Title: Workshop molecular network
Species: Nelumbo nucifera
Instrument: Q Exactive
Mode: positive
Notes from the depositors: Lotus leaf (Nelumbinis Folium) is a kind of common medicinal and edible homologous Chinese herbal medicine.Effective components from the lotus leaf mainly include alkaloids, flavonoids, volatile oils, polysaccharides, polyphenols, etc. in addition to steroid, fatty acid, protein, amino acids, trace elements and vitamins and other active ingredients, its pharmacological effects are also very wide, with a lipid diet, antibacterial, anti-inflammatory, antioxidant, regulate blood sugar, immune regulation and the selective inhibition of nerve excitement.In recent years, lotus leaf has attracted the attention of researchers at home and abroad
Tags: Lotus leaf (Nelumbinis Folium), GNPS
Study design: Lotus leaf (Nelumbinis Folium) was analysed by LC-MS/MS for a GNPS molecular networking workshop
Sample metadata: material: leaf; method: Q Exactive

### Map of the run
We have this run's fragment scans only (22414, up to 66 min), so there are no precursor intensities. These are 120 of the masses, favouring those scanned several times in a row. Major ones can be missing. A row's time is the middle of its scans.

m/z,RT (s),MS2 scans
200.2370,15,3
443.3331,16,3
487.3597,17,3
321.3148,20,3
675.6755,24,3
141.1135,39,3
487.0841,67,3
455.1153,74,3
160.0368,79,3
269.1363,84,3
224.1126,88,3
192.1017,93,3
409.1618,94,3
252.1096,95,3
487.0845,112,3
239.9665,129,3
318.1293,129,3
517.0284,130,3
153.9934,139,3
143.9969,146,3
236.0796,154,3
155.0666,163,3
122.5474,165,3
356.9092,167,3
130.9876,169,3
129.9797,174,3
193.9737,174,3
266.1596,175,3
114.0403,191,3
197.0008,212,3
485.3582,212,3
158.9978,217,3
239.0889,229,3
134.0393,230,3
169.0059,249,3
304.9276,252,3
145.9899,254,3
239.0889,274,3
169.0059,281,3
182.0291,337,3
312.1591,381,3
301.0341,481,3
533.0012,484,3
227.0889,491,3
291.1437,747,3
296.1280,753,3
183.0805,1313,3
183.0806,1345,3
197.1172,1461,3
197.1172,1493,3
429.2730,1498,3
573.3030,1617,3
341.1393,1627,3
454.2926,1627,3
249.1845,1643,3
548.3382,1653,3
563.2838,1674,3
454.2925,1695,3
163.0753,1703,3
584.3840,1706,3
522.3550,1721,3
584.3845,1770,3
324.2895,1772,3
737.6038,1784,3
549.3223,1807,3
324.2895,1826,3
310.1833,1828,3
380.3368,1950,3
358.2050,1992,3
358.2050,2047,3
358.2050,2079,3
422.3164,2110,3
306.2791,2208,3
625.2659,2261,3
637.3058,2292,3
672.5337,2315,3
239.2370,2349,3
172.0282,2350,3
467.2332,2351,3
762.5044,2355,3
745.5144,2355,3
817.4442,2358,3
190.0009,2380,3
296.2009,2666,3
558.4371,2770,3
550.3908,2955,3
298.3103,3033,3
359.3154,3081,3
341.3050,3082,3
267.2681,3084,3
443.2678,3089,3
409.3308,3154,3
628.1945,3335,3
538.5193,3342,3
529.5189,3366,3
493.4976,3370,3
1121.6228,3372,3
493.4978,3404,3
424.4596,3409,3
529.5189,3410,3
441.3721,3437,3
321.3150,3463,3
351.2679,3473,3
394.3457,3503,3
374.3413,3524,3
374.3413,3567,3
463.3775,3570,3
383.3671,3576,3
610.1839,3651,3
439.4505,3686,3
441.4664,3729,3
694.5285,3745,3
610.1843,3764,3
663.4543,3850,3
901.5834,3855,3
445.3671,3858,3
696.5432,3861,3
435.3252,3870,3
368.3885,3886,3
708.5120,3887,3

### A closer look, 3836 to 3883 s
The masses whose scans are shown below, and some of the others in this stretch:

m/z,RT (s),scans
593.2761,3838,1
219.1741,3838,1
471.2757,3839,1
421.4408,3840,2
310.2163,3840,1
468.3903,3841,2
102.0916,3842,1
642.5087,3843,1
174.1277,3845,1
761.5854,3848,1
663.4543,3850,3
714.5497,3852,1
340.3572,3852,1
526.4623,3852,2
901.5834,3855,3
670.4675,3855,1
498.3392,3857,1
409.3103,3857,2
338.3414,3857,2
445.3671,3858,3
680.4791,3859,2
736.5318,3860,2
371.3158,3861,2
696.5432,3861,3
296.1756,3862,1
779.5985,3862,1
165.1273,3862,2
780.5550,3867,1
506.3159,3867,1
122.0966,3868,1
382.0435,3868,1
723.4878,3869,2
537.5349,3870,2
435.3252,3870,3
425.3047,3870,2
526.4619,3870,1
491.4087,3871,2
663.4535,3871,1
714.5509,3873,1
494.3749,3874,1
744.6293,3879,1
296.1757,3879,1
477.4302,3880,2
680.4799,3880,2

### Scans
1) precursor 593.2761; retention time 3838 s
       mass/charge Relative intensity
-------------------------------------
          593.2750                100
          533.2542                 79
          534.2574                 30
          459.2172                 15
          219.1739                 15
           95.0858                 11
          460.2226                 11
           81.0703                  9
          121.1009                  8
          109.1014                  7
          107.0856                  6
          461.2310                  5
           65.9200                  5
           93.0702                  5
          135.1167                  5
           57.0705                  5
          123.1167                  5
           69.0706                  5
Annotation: Fragments with one fitting formula: 135.1167 C10H15+, 123.1167 C9H15+, 121.1009 C9H13+, 109.1014 C8H13+, 107.0856 C8H11+, 95.0858 C7H11+, 93.0702 C7H9+, 81.0703 C6H9+. No formula scored well. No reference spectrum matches.

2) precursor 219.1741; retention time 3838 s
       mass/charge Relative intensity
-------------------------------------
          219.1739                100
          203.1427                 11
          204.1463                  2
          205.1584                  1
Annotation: Ion C15H23O+, likely [M+H]+ of C15H22O; structure open. Estimated probability 0.79.
Peaks:
  219.1739 C15H23O+ (precursor)
  205.1584 C14H21O+ (CH2 lost)
  203.1427 C14H19O+ (CH4 lost)

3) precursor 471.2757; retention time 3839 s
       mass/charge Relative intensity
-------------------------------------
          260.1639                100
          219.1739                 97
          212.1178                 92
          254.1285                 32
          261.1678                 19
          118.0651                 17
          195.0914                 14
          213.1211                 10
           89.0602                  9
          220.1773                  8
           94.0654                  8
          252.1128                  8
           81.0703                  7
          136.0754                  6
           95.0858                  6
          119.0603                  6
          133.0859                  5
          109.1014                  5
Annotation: Fragments with one fitting formula: 136.0754 C8H10NO+, 133.0859 C6H13O3+, 119.0603 C7H7N2+, 118.0651 C8H8N+, 95.0858 C7H11+, 94.0654 C6H8N+, 89.0602 C4H9O2+, 81.0703 C6H9+. No formula scored well. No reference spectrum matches.

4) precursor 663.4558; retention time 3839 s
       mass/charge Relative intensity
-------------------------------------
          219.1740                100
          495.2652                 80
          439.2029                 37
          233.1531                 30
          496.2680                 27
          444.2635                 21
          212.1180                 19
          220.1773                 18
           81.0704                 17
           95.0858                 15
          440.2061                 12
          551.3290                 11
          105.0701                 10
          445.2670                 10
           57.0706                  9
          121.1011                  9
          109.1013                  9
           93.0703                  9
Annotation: [M+H]+ of C42H63O4P; best candidate, uncertain: Tris(2,4-di-tert-butylphenyl)phosphate, CC(C)(C)c1ccc(OP(=O)(Oc2ccc(C(C)(C)C)cc2C(C)(C)C)Oc2ccc(C(C)(C)C)cc2C(C)(C)C)c(C(C)(C)C)c1. A better scan would help confirm this. Estimated probability 0.56.
Ranked candidates for C42H63O4P [M+H]+:
  Tris(2,4-di-tert-butylphenyl)phosphate, CC(C)(C)c1ccc(OP(=O)(Oc2ccc(C(C)(C)C)cc2C(C)(C)C)Oc2ccc(C(C)(C)C)cc2C(C)(C)C)c(C(C)(C)C)c1 (0.56)
  other (0.44)
Peaks:
  551.3290 C34H48O4P+
  495.2652 C30H40O4P+
  439.2029 C26H32O4P+
  219.1740 C15H23O+
  121.1011 C9H13+
  109.1013 C8H13+
  105.0701 C8H9+
  95.0858 C7H11+
  93.0703 C7H9+
  81.0704 C6H9+
  57.0706 C4H9+

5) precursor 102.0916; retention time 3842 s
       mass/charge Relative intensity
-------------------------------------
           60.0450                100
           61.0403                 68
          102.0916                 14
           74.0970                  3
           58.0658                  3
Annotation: The ion is C5H12NO+. Estimated probability 0.91.
Peaks:
  102.0916 C5H12NO+ (precursor)
  60.0450 C2H6NO+ (C3H6 lost)

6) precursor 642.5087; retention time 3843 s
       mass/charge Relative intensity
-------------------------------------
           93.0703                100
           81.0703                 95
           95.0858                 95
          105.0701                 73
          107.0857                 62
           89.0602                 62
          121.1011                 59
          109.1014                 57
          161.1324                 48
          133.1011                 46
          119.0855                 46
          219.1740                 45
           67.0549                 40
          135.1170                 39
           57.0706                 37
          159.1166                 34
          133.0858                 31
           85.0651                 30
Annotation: Best ion formula, uncertain: C40H68NO5+. Estimated probability 0.65.
Peaks:
  219.1740 C15H23O+
  161.1324 C12H17+
  159.1166 C12H15+
  135.1170 C10H15+
  133.1011 C10H13+
  121.1011 C9H13+
  119.0855 C9H11+
  109.1014 C8H13+
  107.0857 C8H11+
  105.0701 C8H9+
  95.0858 C7H11+
  93.0703 C7H9+
  85.0651 C5H9O+
  81.0703 C6H9+
  67.0549 C5H7+
  57.0706 C4H9+

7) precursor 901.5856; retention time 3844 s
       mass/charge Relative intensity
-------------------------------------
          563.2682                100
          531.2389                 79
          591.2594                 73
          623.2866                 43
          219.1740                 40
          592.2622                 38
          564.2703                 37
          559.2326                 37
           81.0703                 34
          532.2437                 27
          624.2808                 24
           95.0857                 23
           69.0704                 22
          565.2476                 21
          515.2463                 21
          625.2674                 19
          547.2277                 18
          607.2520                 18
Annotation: Fragments with one fitting formula: 95.0857 C7H11+, 81.0703 C6H9+, 69.0704 C5H9+. No formula scored well. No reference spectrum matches.

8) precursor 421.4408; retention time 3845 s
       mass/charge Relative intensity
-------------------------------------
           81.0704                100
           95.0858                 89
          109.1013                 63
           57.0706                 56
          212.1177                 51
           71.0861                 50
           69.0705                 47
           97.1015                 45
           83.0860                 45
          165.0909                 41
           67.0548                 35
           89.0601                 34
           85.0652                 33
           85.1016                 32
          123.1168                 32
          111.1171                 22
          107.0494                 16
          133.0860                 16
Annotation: Fragments with one fitting formula: 133.0860 C6H13O3+, 123.1168 C9H15+, 111.1171 C8H15+, 109.1013 C8H13+, 107.0494 C7H7O+, 97.1015 C7H13+, 95.0858 C7H11+, 89.0601 C4H9O2+, 85.1016 C6H13+, 85.0652 C5H9O+, 83.0860 C6H11+, 81.0704 C6H9+, 71.0861 C5H11+. Commonly read as 133.0860 (polyethylene glycol unit), 89.0601 (polyethylene glycol unit), though other structures fit. No formula scored well. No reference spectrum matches.

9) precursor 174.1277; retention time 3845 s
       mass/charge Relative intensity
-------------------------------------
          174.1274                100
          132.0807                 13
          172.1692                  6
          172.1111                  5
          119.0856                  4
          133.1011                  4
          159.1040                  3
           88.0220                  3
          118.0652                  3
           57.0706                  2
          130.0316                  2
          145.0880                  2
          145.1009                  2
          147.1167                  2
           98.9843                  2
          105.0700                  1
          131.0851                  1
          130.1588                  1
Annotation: Ion C12H16N+, likely [M+H]+ of C12H15N; structure open. Estimated probability 0.73.
Peaks:
  174.1274 C12H16N+ (precursor)
  159.1040 C11H13N+•
  147.1167 C11H15+ (HCN lost)
  145.1009 C11H13+ (CH3N lost)
  145.0880 C10H11N+•
  133.1011 C10H13+ (C2H3N lost)
  132.0807 C9H10N+ (C3H6 lost)
  131.0851 C10H11+ (C2H5N lost)
  119.0856 C9H11+ (C3H5N lost)
  118.0652 C8H8N+ (C4H8 lost)
  105.0700 C8H9+ (C4H7N lost)
  57.0706 C4H9+

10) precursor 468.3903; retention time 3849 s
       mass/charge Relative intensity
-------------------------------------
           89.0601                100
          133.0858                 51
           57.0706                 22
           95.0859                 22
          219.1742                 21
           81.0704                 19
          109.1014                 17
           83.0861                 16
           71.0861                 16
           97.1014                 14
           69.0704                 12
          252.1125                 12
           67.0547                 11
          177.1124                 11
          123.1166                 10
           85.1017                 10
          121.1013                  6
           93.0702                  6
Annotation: Ion C24H54NO7+, likely [M+NH4]+ of C24H50O7; structure open. Estimated probability 0.72.
Ranked candidates for C24H50O7 [M+NH4]+:
  Hexaethylene glycol monododecyl ether, CCCCCCCCCCCCOCCOCCOCCOCCOCCOCCO (0.30)
  other (0.70)
Peaks:
  219.1742 C15H23O+
  123.1166 C9H15+
  121.1013 C9H13+
  109.1014 C8H13+
  97.1014 C7H13+
  95.0859 C7H11+
  93.0702 C7H9+
  85.1017 C6H13+
  83.0861 C6H11+
  81.0704 C6H9+
  71.0861 C5H11+
  69.0704 C5H9+
  67.0547 C5H7+
  57.0706 C4H9+

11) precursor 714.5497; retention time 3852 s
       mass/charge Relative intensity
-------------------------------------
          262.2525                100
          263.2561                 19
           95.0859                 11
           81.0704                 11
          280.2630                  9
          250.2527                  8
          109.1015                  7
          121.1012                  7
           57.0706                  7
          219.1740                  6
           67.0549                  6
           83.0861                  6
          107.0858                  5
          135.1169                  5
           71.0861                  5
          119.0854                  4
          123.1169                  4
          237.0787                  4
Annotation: A weak lead: HexCer 34:2;O3, C40H75NO9, [M+H]+. Estimated probability 0.66.
Peaks:
  280.2630 C18H34NO+
  262.2525 C18H32N+
  250.2527 C17H32N+
  219.1740 C15H23O+
  135.1169 C10H15+
  123.1169 C9H15+
  121.1012 C9H13+
  119.0854 C9H11+
  109.1015 C8H13+
  107.0858 C8H11+
  95.0859 C7H11+
  83.0861 C6H11+
  81.0704 C6H9+
  71.0861 C5H11+
  67.0549 C5H7+
  57.0706 C4H9+

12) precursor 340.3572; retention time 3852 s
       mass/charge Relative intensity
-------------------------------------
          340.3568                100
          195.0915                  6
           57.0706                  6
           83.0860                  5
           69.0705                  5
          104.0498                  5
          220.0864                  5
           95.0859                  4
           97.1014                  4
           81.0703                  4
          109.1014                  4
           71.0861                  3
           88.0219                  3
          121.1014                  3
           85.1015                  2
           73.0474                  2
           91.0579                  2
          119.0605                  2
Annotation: Best ion formula, uncertain: C22H46NO+. Estimated probability 0.69.
Peaks:
  340.3568 C22H46NO+ (precursor)
  121.1014 C9H13+
  109.1014 C8H13+
  97.1014 C7H13+
  95.0859 C7H11+
  85.1015 C6H13+
  83.0860 C6H11+
  81.0703 C6H9+
  71.0861 C5H11+
  69.0705 C5H9+
  57.0706 C4H9+

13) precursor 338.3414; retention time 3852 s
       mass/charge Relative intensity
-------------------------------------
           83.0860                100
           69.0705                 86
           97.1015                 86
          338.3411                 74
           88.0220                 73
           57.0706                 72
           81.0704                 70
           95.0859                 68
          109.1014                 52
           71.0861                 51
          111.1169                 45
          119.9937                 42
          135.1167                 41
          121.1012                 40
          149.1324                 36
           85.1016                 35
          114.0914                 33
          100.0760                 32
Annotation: Probably FA 22:1 amide, C22H43NO, as [M+H]+. Estimated probability 0.83.
Peaks:
  338.3411 C22H44NO+ (precursor)
  149.1324 C11H17+
  135.1167 C10H15+
  121.1012 C9H13+
  114.0914 C6H12NO+
  111.1169 C8H15+
  109.1014 C8H13+
  100.0760 C5H10NO+
  97.1015 C7H13+
  95.0859 C7H11+
  85.1016 C6H13+
  83.0860 C6H11+
  81.0704 C6H9+
  71.0861 C5H11+
  69.0705 C5H9+
  57.0706 C4H9+

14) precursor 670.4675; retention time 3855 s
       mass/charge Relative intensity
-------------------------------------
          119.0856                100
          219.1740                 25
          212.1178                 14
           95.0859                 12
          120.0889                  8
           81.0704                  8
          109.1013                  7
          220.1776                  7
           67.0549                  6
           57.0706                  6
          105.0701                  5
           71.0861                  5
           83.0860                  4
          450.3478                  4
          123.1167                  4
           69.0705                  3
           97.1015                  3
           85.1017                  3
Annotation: Best ion formula, uncertain: C40H64NO7+. Estimated probability 0.58.
Peaks:
  219.1740 C15H23O+
  119.0856 C9H11+
  109.1013 C8H13+
  105.0701 C8H9+
  95.0859 C7H11+
  83.0860 C6H11+
  81.0704 C6H9+
  71.0861 C5H11+
  67.0549 C5H7+
  57.0706 C4H9+

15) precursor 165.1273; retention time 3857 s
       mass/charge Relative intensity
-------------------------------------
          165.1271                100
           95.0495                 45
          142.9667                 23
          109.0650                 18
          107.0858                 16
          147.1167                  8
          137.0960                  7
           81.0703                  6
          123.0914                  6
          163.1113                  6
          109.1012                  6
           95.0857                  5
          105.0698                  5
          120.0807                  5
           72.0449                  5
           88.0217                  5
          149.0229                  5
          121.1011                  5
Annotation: Neutral losses: H2O to 147.1167, C2H4 to 137.0960, C4H8 to 109.0650. Fragments with one fitting formula: 147.1167 C11H15+, 137.0960 C9H13O+, 123.0914 C7H11N2+, 121.1011 C9H13+, 120.0807 C8H10N+, 109.1012 C8H13+, 109.0650 C7H9O+, 107.0858 C8H11+, 105.0698 C8H9+, 95.0857 C7H11+, 95.0495 C6H7O+, 81.0703 C6H9+. No formula scored well. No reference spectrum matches.

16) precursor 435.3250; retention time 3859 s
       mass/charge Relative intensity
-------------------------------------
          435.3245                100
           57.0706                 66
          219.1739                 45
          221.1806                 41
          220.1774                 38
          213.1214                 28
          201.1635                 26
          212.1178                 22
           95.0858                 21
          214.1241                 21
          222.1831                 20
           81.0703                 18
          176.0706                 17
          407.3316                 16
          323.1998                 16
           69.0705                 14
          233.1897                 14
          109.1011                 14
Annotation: The ion is C30H43O2+. A better scan would help confirm this. Estimated probability 0.94.
Ranked candidates for C30H42O2 [M+H]+:
  CC(C)(C)C1=CC(=CC=C2C=C(C(C)(C)C)C(=O)C(C(C)(C)C)=C2)C=C(C(C)(C)C)C1=O (0.37)
  CC(C)(C)c1cc(C2C(=O)Oc3c2cc(C(C)(C)C)cc3C(C)(C)C)cc(C(C)(C)C)c1 (0.04)
  other (0.59)
Peaks:
  435.3245 C30H43O2+ (precursor)
  407.3316 C29H43O+ (CO lost)
  233.1897 C16H25O+
  219.1739 C15H23O+
  201.1635 C15H21+
  109.1011 C8H13+
  95.0858 C7H11+
  81.0703 C6H9+
  69.0705 C5H9+
  57.0706 C4H9+

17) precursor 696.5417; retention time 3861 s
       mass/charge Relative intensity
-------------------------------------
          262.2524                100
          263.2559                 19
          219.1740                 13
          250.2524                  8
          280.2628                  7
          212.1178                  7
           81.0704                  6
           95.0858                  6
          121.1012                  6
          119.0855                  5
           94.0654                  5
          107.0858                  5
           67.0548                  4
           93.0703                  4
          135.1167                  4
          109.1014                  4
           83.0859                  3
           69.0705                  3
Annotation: The ion is C40H74NO8+. Estimated probability 1.00. Class: Sphingolipids.
Peaks:
  262.2524 C18H32N+
  250.2524 C17H32N+
  219.1740 C15H23O+
  135.1167 C10H15+
  121.1012 C9H13+
  119.0855 C9H11+
  107.0858 C8H11+
  95.0858 C7H11+
  94.0654 C6H8N+
  93.0703 C7H9+
  81.0704 C6H9+
  67.0548 C5H7+

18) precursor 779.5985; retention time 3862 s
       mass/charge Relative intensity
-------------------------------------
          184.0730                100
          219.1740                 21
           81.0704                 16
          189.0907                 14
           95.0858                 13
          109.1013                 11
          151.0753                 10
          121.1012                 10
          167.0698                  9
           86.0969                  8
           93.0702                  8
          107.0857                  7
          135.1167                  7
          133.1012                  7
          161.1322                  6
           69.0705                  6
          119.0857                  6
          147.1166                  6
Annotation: Fragments with one fitting formula: 161.1322 C12H17+, 147.1166 C11H15+, 135.1167 C10H15+, 133.1012 C10H13+, 121.1012 C9H13+, 119.0857 C9H11+, 109.1013 C8H13+, 107.0857 C8H11+, 95.0858 C7H11+, 93.0702 C7H9+, 86.0969 C5H12N+, 81.0704 C6H9+. No formula scored well. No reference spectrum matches.

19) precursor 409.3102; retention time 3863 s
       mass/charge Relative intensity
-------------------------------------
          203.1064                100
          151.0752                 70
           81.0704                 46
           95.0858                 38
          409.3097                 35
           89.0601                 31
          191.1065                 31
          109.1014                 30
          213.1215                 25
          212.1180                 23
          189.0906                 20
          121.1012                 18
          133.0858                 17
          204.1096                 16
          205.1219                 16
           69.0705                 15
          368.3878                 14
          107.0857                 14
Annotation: Fragments with one fitting formula: 133.0858 C6H13O3+, 121.1012 C9H13+, 109.1014 C8H13+, 107.0857 C8H11+, 95.0858 C7H11+, 89.0601 C4H9O2+, 81.0704 C6H9+. Commonly read as 133.0858 (polyethylene glycol unit), 89.0601 (polyethylene glycol unit), though other structures fit. No formula scored well. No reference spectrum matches.

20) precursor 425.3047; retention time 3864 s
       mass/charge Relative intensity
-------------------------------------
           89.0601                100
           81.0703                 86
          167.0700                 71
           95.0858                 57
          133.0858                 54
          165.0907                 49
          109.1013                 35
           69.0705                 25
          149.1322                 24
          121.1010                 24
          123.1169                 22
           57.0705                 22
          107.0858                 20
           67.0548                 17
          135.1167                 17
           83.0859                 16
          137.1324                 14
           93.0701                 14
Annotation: Ion C28H41O3+, likely [M+H]+ of C28H40O3; structure open. Estimated probability 0.88. Class: Prenol lipids.
Ranked candidates for C28H40O3 [M+H]+:
  COC1=CC(=O)C(C)=C(CC=C(C)CCC=C(C)CCC=C(C)CCC=C(C)C)C1=O (0.45)
  COC1=CC(=O)C(CC=C(C)CCC=C(C)CCC=C(C)CCC=C(C)C)=C(C)C1=O (in silico) (0.03)
  other (0.52)
Peaks:
  167.0700 C9H11O3+
  165.0907 C10H13O2+
  149.1322 C11H17+
  137.1324 C10H17+
  135.1167 C10H15+
  123.1169 C9H15+
  121.1010 C9H13+
  109.1013 C8H13+
  107.0858 C8H11+
  95.0858 C7H11+
  93.0701 C7H9+
  83.0859 C6H11+
  81.0703 C6H9+
  69.0705 C5H9+
  67.0548 C5H7+
  57.0705 C4H9+

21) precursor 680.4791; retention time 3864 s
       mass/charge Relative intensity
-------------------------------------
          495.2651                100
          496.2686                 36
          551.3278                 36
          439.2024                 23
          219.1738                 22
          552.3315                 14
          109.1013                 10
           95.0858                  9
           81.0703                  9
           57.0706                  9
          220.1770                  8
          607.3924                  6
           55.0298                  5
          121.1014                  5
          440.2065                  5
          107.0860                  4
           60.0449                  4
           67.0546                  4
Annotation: Tentatively Tris(2,4-di-tert-butylphenyl)phosphate, CC(C)(C)c1ccc(OP(=O)(Oc2ccc(C(C)(C)C)cc2C(C)(C)C)Oc2ccc(C(C)(C)C)cc2C(C)(C)C)c(C(C)(C)C)c1 or a related isomer (C42H63O4P, [M+NH4]+). Estimated probability 0.53.
Ranked candidates for C42H63O4P [M+NH4]+:
  Tris(2,4-di-tert-butylphenyl)phosphate, CC(C)(C)c1ccc(OP(=O)(Oc2ccc(C(C)(C)C)cc2C(C)(C)C)Oc2ccc(C(C)(C)C)cc2C(C)(C)C)c(C(C)(C)C)c1 (0.13)
  tris(3,5-ditert-butylphenyl) phosphate, CC(C)(C)c1cc(OP(=O)(Oc2cc(C(C)(C)C)cc(C(C)(C)C)c2)Oc2cc(C(C)(C)C)cc(C(C)(C)C)c2)cc(C(C)(C)C)c1 (0.03)
  other (0.84)
Peaks:
  607.3924 C38H56O4P+ (C4H11N lost)
  551.3278 C34H48O4P+
  495.2651 C30H40O4P+
  219.1738 C15H23O+
  121.1014 C9H13+
  109.1013 C8H13+
  107.0860 C8H11+
  95.0858 C7H11+
  81.0703 C6H9+
  57.0706 C4H9+

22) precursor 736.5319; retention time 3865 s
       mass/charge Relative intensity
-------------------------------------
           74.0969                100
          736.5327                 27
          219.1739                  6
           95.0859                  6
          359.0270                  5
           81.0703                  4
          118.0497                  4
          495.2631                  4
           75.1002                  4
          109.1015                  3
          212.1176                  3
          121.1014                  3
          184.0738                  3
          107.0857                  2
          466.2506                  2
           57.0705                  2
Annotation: Fragments with one fitting formula: 95.0859 C7H11+, 74.0969 C4H12N+. No formula scored well. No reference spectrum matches.

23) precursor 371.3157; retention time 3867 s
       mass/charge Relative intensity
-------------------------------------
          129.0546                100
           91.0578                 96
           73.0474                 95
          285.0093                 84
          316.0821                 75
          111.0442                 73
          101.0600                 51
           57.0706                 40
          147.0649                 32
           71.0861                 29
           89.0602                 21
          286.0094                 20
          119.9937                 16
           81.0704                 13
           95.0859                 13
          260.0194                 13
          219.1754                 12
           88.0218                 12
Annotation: [M+H]+ of C22H42O4; probably Di(2-ethylhexyl) adipate, CCCCC(CC)COC(=O)CCCCC(=O)OCC(CC)CCCC or a near isomer. Much of the strong signal is not assigned to this ion.

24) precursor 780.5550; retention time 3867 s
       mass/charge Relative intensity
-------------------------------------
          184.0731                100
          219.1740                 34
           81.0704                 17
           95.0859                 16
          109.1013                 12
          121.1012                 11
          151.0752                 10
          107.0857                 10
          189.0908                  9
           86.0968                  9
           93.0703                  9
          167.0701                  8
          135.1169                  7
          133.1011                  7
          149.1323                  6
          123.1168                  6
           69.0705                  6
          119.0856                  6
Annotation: phosphatidylcholine; PC 36:5; C44H78NO8P; [M+H]+. Only the total of carbons and double bonds is known.
Peaks:
  219.1740 C15H23O+
  189.0908 C12H13O2+
  184.0731 C5H15NO4P+
  167.0701 C9H11O3+
  151.0752 C9H11O2+
  149.1323 C11H17+
  135.1169 C10H15+
  133.1011 C10H13+
  123.1168 C9H15+
  121.1012 C9H13+
  119.0856 C9H11+
  109.1013 C8H13+
  107.0857 C8H11+
  95.0859 C7H11+
  93.0703 C7H9+
  86.0968 C5H12N+
  81.0704 C6H9+
  69.0705 C5H9+

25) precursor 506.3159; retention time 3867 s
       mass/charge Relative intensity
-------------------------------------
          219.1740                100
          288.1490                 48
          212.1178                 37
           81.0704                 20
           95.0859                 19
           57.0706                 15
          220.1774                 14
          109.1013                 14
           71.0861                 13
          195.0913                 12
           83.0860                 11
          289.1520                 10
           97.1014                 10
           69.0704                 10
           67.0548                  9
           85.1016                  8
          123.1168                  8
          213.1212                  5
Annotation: Fragments with one fitting formula: 123.1168 C9H15+, 109.1013 C8H13+, 97.1014 C7H13+, 95.0859 C7H11+, 85.1016 C6H13+, 83.0860 C6H11+, 81.0704 C6H9+, 69.0704 C5H9+. No formula scored well. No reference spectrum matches.

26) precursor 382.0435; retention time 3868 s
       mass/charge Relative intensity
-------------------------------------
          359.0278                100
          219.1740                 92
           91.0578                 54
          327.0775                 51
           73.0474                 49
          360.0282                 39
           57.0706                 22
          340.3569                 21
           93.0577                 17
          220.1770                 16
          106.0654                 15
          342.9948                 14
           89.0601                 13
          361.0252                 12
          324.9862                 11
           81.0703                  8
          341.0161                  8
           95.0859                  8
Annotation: Fragments with one fitting formula: 106.0654 C7H8N+, 95.0859 C7H11+, 89.0601 C4H9O2+, 81.0703 C6H9+. No formula scored well. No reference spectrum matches.

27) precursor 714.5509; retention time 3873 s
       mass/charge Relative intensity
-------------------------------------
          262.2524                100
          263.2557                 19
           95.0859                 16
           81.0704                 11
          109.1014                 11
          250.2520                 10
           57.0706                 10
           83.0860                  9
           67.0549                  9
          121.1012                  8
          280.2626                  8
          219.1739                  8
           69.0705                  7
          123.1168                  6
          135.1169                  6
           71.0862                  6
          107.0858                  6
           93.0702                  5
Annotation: A weak lead: HexCer 34:2;O3, C40H75NO9, [M+H]+. Estimated probability 0.66.
Peaks:
  262.2524 C18H32N+
  219.1739 C15H23O+
  135.1169 C10H15+
  123.1168 C9H15+
  121.1012 C9H13+
  109.1014 C8H13+
  107.0858 C8H11+
  95.0859 C7H11+
  93.0702 C7H9+
  83.0860 C6H11+
  81.0704 C6H9+
  71.0862 C5H11+
  69.0705 C5H9+
  67.0549 C5H7+
  57.0706 C4H9+

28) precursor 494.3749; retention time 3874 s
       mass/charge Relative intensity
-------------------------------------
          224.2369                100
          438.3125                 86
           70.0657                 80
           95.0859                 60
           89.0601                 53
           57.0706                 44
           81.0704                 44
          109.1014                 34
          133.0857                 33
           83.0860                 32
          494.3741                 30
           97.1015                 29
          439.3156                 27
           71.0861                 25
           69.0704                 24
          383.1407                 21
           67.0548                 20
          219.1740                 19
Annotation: Neutral losses: C4H8 to 438.3125. Fragments with one fitting formula: 133.0857 C6H13O3+, 109.1014 C8H13+, 97.1015 C7H13+, 95.0859 C7H11+, 89.0601 C4H9O2+, 83.0860 C6H11+, 81.0704 C6H9+, 71.0861 C5H11+, 69.0704 C5H9+. Commonly read as 133.0857 (polyethylene glycol unit), 89.0601 (polyethylene glycol unit), though other structures fit. No formula scored well. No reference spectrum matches.

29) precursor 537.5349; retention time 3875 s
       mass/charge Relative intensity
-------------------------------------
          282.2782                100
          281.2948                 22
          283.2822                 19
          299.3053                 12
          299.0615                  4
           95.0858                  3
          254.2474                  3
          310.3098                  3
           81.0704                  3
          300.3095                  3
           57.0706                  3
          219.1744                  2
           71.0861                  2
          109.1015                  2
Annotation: The ion is C34H69N2O2+.

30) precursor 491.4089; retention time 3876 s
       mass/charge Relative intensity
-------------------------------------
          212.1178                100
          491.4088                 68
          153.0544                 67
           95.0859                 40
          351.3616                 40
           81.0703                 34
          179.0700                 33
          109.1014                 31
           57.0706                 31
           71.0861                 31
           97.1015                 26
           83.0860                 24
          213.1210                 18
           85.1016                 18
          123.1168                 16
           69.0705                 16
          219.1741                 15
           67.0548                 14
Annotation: Fragments with one fitting formula: 153.0544 C8H9O3+, 123.1168 C9H15+, 109.1014 C8H13+, 97.1015 C7H13+, 95.0859 C7H11+, 85.1016 C6H13+, 83.0860 C6H11+, 81.0703 C6H9+. No formula scored well. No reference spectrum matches.

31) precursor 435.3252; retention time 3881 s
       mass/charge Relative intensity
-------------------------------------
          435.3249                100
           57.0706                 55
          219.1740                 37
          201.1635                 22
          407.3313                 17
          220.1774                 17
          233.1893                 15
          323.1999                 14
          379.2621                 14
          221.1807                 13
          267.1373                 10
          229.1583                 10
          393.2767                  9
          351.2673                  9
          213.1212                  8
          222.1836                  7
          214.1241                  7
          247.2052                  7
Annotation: The ion is C30H43O2+. Estimated probability 0.99.
Ranked candidates for C30H42O2 [M+H]+:
  CC(C)(C)C1=CC(=CC=C2C=C(C(C)(C)C)C(=O)C(C(C)(C)C)=C2)C=C(C(C)(C)C)C1=O (0.46)
  CC(C)(C)c1cc(C2C(=O)Oc3c2cc(C(C)(C)C)cc3C(C)(C)C)cc(C(C)(C)C)c1 (0.05)
  other (0.49)
Peaks:
  435.3249 C30H43O2+ (precursor)
  407.3313 C29H43O+ (CO lost)
  267.1373 C18H19O2+
  247.2052 C17H27O+
  233.1893 C16H25O+
  229.1583 C16H21O+
  219.1740 C15H23O+
  201.1635 C15H21+
  57.0706 C4H9+

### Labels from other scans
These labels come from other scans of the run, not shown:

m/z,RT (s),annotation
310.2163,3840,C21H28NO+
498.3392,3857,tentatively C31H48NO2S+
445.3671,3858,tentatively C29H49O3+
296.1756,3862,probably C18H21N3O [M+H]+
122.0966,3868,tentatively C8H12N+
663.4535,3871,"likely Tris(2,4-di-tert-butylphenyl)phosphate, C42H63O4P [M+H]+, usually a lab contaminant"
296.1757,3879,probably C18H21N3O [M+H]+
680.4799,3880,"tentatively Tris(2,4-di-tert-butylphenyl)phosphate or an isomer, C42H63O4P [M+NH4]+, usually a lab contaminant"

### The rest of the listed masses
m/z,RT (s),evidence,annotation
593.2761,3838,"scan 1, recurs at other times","unknown (perhaps background, or a peak's tail)"
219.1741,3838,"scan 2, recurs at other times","probably C15H22O [M+H]+ (perhaps background, or a peak's tail)"
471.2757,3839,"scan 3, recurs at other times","unknown (perhaps background, or a peak's tail)"
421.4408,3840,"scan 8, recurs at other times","unknown (perhaps background, or a peak's tail)"
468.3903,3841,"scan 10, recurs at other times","probably C24H50O7 [M+NH4]+ (perhaps background, or a peak's tail)"
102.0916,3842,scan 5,C5H12NO+
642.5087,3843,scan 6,tentatively C40H68NO5+
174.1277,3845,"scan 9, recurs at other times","probably C12H15N [M+H]+ (perhaps background, or a peak's tail)"
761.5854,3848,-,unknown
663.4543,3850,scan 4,"tentatively Tris(2,4-di-tert-butylphenyl)phosphate, C42H63O4P [M+H]+, usually a lab contaminant"
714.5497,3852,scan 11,"tentatively HexCer 34:2;O3, C40H75NO9 [M+H]+"
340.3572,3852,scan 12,tentatively C22H46NO+
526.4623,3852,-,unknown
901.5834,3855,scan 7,unknown
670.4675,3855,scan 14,tentatively C40H64NO7+
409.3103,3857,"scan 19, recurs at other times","unknown (perhaps background, or a peak's tail)"
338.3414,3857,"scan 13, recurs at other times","likely FA 22:1 amide, C22H43NO [M+H]+, usually a lab contaminant (perhaps background, or a peak's tail)"
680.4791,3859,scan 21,"tentatively Tris(2,4-di-tert-butylphenyl)phosphate or an isomer, C42H63O4P [M+NH4]+, usually a lab contaminant"
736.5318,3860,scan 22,unknown
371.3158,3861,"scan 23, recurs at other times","likely Di(2-ethylhexyl) adipate or an isomer, C22H42O4 [M+H]+ (the spectrum may be mixed), usually a lab contaminant (perhaps background, or a peak's tail)"
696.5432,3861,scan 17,C40H74NO8+
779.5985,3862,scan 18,unknown
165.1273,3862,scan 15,unknown
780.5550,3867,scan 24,"PC 36:5, C44H78NO8P [M+H]+"
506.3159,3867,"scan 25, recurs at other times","unknown (perhaps background, or a peak's tail)"
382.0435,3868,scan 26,unknown
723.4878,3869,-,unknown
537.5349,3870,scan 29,probably C34H69N2O2+
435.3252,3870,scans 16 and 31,probably C30H43O2+
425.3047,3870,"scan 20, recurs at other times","probably C28H40O3 [M+H]+ (perhaps background, or a peak's tail)"
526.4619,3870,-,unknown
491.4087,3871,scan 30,unknown
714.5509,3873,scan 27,"tentatively HexCer 34:2;O3, C40H75NO9 [M+H]+"
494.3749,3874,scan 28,unknown
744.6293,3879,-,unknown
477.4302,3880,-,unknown